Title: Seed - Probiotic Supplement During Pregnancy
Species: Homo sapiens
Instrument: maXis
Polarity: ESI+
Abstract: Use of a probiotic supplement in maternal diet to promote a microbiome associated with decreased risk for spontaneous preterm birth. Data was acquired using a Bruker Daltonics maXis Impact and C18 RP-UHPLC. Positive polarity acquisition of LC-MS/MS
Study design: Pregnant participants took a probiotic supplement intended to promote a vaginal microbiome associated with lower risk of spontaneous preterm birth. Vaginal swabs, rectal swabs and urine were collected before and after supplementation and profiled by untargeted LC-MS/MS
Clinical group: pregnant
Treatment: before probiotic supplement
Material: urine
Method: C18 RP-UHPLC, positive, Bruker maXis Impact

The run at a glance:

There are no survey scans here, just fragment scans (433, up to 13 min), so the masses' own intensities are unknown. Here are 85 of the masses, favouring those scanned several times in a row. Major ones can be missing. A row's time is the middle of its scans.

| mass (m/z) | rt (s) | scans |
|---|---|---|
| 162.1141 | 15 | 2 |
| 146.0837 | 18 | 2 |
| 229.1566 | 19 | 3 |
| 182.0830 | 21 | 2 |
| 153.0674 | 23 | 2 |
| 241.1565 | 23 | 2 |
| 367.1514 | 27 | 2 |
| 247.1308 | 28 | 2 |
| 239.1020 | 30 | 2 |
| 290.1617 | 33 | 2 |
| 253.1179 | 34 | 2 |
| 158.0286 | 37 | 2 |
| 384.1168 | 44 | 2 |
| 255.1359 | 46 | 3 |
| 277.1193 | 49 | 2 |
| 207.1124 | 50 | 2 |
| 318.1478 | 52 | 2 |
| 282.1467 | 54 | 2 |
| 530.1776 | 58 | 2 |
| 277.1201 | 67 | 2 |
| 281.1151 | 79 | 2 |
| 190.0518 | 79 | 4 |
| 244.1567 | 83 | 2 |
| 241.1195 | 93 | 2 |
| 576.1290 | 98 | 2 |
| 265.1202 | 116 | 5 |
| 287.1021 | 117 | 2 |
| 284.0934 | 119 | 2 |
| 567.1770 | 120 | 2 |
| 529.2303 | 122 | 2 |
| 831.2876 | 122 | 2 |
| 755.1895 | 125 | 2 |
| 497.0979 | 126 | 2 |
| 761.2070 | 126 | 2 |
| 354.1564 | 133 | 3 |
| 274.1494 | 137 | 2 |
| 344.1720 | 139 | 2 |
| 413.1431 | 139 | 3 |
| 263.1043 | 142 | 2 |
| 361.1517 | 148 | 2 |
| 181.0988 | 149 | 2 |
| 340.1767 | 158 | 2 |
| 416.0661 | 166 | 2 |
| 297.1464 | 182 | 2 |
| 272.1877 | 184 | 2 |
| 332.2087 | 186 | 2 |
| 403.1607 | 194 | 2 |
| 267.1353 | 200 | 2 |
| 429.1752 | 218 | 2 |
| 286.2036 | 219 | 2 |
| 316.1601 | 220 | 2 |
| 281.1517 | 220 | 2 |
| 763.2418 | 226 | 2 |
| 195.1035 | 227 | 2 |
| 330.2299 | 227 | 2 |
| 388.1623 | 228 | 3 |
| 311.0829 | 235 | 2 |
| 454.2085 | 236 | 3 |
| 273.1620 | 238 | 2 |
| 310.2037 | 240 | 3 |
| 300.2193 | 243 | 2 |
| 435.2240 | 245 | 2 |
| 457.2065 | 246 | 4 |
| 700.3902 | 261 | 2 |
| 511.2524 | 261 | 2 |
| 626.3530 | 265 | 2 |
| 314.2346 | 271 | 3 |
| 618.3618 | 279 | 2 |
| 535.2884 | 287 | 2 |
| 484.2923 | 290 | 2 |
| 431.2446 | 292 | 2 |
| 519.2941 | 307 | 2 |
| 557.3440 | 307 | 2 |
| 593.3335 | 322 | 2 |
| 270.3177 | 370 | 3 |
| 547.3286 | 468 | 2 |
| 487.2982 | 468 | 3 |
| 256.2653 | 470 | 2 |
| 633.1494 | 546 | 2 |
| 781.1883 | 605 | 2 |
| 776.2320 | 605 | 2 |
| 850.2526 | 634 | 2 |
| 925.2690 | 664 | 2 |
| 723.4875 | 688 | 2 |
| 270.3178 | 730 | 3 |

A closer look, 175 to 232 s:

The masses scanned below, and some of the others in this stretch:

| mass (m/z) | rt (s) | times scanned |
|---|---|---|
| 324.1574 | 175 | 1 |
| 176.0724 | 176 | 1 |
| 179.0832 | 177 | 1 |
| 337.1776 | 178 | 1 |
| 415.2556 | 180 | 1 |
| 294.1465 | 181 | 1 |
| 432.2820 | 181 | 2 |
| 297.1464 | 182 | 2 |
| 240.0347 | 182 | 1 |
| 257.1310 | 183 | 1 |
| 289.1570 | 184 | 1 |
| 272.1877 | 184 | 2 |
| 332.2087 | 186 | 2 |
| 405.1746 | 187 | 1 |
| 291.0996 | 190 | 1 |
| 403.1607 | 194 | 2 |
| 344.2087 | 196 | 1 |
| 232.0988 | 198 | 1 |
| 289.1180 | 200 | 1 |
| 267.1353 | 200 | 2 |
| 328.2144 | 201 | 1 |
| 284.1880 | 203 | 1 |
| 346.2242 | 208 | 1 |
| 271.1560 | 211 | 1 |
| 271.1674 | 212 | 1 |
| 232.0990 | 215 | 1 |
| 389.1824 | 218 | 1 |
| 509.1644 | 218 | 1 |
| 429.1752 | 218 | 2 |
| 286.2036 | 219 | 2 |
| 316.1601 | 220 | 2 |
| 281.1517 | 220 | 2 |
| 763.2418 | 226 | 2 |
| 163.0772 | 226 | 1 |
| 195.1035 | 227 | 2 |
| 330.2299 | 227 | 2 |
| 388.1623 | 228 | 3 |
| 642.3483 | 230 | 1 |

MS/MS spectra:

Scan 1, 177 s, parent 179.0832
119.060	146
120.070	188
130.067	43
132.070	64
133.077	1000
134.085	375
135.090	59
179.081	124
Fragment formulas: 133.077 C8H9N2+, 119.060 C7H7N2+. The ion is C9H11N2O2+.

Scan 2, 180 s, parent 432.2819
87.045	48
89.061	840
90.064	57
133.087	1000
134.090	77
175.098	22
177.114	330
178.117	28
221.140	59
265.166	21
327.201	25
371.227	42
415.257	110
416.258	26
Mass differences fit NH3 to 415.257. Fragment formulas: 415.257 C18H39O10+, 221.140 C10H21O5+, 177.114 C8H17O4+, 133.087 C6H13O3+, 89.061 C4H9O2+, 87.045 C4H7O2+. Likely Nonaethylene glycol, OCCOCCOCCOCCOCCOCCOCCOCCOCCO (C18H38O10, [M+NH4]+).
Ranked candidates for C18H38O10 [M+NH4]+: Nonaethylene glycol, OCCOCCOCCOCCOCCOCCOCCOCCOCCO, p=88% | none of these, p=12%

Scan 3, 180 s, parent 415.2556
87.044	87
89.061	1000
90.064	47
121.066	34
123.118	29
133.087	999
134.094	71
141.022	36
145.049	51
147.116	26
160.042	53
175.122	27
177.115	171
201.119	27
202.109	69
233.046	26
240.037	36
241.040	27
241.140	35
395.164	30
Elutes with scan 2, and the two masses fit one molecule, C18H38O10, as [M+NH4]+ there and [M+H]+ here. Assigned ions: 133.087 C6H13O3+, 89.061 C4H9O2+. Likely Nonaethylene glycol, OCCOCCOCCOCCOCCOCCOCCOCCOCCO (C18H38O10, [M+H]+). Class: Organooxygen compounds.
Ranked candidates for C18H38O10 [M+H]+: Nonaethylene glycol, OCCOCCOCCOCCOCCOCCOCCOCCOCCO, p=90% | none of these, p=10%

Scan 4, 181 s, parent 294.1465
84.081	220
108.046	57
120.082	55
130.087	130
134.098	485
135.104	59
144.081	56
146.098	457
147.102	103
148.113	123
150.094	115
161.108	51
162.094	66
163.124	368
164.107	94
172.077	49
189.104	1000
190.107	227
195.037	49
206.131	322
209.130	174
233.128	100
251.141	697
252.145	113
Peaks explained: 251.141 C13H19N2O3+, 189.104 C11H13N2O+, 134.098 C9H12N+. Ion C14H20N3O4+, likely [M+H]+ of C14H19N3O4; structure open.

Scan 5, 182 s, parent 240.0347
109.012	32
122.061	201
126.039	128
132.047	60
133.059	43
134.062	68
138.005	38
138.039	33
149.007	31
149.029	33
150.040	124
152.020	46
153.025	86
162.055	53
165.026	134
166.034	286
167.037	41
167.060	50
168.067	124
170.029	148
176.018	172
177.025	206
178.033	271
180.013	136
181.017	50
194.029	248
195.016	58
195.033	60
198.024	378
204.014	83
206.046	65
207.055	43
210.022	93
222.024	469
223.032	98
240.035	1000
Assigned ions: 222.024 C10H8NO3S+, 198.024 C8H8NO3S+, 194.029 C9H8NO2S+, 178.033 C9H8NOS+, 166.034 C8H8NOS+, 122.061 C7H8NO+. Ion C10H10NO4S+, likely [M+H]+ of C10H9NO4S; structure open. Class: Benzothiazines.
Ranked candidates for C10H9NO4S [M+H]+: O=C(O)Cc1cc(O)c2c(c1)SCC(=O)N2 (in silico), p=12% | none of these, p=88%

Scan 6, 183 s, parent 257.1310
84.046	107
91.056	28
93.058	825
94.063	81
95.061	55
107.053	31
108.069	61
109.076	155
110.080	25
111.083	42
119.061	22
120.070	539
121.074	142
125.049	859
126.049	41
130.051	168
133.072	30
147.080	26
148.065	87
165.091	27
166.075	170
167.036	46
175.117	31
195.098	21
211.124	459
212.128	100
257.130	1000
Peaks explained: 211.124 C14H15N2+, 84.046 C4H6NO+. The ion is C15H17N2O2+.

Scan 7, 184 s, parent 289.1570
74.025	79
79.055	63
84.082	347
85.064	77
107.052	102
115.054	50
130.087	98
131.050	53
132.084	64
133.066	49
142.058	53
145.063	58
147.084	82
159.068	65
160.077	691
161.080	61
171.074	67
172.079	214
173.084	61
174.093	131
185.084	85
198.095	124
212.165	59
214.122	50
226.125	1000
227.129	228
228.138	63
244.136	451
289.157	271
Mass differences fit CH3NO to 244.136, C3H9NO2 to 198.095. Peaks explained: 226.125 C15H16NO+, 160.077 C10H10NO+. Ion C16H21N2O3+, likely [M+H]+ of C16H20N2O3; structure open.

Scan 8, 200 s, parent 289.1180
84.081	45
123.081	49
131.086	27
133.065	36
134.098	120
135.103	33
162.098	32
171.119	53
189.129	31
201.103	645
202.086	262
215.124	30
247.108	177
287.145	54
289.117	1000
Fragment formulas: 247.108 C11H16N2NaO3+, 202.086 C10H13NNaO2+, 134.098 C9H12N+, 123.081 C8H11O+. Ion C13H18N2NaO4+, likely [M+Na]+ of C13H18N2O4; structure open.

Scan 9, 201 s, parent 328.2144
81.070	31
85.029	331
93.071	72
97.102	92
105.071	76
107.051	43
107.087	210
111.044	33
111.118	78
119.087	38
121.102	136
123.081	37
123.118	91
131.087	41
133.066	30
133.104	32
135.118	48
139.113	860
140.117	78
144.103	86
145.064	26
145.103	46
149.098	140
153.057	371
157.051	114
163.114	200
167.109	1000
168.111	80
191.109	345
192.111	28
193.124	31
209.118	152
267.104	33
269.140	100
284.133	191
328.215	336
Assigned product ions: 167.109 C10H15O2+, 139.113 C9H15O+. The ion is C17H30NO5+. Class: Fatty Acyls.

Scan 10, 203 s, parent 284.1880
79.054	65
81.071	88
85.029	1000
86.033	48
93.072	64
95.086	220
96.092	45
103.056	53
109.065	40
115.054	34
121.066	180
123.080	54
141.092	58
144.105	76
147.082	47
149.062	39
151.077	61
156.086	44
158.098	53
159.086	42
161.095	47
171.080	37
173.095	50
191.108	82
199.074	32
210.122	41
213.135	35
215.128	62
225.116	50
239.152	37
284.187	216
Assigned ions: 191.108 C12H15O2+, 121.066 C8H9O+, 95.086 C7H11+, 85.029 C4H5O2+, 81.071 C6H9+, 79.054 C6H7+. The ion is C15H26NO4+.

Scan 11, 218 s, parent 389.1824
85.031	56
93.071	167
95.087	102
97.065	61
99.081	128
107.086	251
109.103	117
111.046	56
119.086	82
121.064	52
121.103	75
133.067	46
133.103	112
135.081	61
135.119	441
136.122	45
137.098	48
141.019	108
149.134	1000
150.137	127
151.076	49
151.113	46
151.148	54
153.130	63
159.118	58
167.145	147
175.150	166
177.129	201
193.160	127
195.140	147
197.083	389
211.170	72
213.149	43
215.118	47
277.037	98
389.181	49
Fragment formulas: 149.134 C11H17+, 135.119 C10H15+. The ion is C18H29O9+.

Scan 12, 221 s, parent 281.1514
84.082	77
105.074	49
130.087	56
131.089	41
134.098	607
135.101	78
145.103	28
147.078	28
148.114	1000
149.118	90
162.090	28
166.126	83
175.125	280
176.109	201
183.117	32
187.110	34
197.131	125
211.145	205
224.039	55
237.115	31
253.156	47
Assigned ions: 211.145 C11H19N2O2+, 175.125 C11H15N2+, 148.114 C10H14N+, 134.098 C9H12N+. Ion C14H21N2O4+, likely [M+H]+ of C14H20N2O4; structure open.
Ranked candidates for C14H20N2O4 [M+H]+: CC(=O)NC(CCCCn1c(C)ccc1C=O)C(=O)O (in silico), p=17% | none of these, p=83%

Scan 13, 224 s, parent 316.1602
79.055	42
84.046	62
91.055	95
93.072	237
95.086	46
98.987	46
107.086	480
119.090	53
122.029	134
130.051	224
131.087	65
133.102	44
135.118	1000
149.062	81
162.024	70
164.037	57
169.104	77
Best ion formula, uncertain: C15H26NO4S+. A better scan would help confirm this.

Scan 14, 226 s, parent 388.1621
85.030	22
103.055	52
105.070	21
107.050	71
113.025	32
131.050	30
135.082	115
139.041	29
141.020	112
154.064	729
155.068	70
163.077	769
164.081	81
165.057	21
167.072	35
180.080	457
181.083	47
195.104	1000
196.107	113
Fragment formulas: 195.104 C11H15O3+, 163.077 C10H11O2+, 135.082 C9H11O+. Ion C17H26NO9+, likely [M+NH4]+ of C17H22O9; structure open. Class: Organooxygen compounds.
Ranked candidates for C17H22O9 [M+NH4]+: C=CCc1cc(OC)c(OC2OC(C(=O)O)C(O)C(O)C2O)c(OC)c1 (in silico), p=16% | C=CCc1cc(OC)c(OC)c(OC2OC(C(=O)O)C(O)C(O)C2O)c1 (in silico), p=4% | none of these, p=80%

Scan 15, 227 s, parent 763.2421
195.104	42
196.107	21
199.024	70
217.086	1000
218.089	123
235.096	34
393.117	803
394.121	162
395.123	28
Appears at about the same time as scan 14, and the two masses fit one molecule, C17H22O9, as [M+NH4]+ there and [2M+Na]+ here. So this ion is probably C34H44NaO18+.

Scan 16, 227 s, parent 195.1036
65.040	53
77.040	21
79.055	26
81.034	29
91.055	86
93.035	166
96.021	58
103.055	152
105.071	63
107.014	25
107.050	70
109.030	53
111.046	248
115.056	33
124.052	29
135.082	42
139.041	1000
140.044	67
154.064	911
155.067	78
Mass differences fit C4H8 to 139.041. Peaks explained: 139.041 C7H7O3+, 111.046 C6H7O2+, 103.055 C8H7+, 93.035 C6H5O+. The ion is C11H15O3+. Class: Phenols.

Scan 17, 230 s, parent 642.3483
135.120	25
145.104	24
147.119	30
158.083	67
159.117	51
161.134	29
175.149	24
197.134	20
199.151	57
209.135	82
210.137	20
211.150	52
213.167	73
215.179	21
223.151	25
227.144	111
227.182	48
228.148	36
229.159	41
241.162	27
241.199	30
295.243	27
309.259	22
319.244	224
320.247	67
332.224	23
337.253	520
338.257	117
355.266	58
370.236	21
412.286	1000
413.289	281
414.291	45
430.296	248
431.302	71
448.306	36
Peaks explained: 337.253 C24H33O+, 319.244 C24H31+, 227.144 C16H19O+, 213.167 C16H21+, 209.135 C16H17+, 158.083 C7H12NO3+. The ion is C32H52NO12+.

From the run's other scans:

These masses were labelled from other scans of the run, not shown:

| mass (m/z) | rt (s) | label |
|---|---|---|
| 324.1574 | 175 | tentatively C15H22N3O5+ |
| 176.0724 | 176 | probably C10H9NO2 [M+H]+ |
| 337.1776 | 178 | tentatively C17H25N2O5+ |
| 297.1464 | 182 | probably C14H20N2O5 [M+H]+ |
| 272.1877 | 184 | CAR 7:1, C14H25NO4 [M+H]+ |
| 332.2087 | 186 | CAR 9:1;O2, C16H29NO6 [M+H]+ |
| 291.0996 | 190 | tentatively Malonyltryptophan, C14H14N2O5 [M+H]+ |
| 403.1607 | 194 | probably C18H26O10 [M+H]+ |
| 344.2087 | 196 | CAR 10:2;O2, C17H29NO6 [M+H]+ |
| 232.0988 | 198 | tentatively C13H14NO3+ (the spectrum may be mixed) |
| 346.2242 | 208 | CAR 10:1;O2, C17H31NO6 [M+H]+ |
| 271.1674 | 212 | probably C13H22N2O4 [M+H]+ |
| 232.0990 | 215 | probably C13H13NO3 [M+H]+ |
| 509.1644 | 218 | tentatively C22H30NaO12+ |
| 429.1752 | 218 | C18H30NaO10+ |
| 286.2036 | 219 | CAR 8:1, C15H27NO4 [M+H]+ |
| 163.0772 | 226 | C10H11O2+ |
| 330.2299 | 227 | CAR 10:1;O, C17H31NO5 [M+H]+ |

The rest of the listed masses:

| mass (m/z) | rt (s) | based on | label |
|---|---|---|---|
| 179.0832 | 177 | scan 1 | C9H11N2O2+ |
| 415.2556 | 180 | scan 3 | likely Nonaethylene glycol, C18H38O10 [M+H]+, usually a lab contaminant |
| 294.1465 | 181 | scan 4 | probably C14H19N3O4 [M+H]+ |
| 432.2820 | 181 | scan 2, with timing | probably [M+NH4]+ of the molecule that gives 415.2556 (likely Nonaethylene glycol), usually a lab contaminant |
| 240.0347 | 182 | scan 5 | probably C10H9NO4S [M+H]+ |
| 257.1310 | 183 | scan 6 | C15H17N2O2+ |
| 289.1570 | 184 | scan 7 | probably C16H20N2O3 [M+H]+ |
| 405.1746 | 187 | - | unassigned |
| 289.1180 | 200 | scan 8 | probably C13H18N2O4 [M+Na]+ |
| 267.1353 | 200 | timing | probably [M+H]+ of the molecule that gives 289.1180 (C13H18N2O4) |
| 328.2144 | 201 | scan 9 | C17H30NO5+ |
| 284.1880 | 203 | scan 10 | C15H26NO4+ |
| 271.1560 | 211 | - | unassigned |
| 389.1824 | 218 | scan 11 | C18H29O9+ |
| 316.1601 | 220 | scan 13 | tentatively C15H26NO4S+ |
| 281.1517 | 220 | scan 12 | probably C14H20N2O4 [M+H]+ |
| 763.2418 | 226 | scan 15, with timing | probably [2M+Na]+ of the molecule that gives 388.1623 (C17H22O9) |
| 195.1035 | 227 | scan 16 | C11H15O3+ |
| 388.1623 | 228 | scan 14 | probably C17H22O9 [M+NH4]+ |
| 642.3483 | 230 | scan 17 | C32H52NO12+ |

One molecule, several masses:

- At 180 s, 2 masses probably come from one molecule, likely Nonaethylene glycol (C18H38O10), usually a lab contaminant: 415.2556 [M+H]+ and 432.2820 [M+NH4]+.
- At 200 s, 2 masses probably come from one molecule, C13H18N2O4: 289.1180 [M+Na]+ and 267.1353 [M+H]+.
- At 228 s, 2 masses probably come from one molecule, C17H22O9: 388.1623 [M+NH4]+ and 763.2418 [2M+Na]+.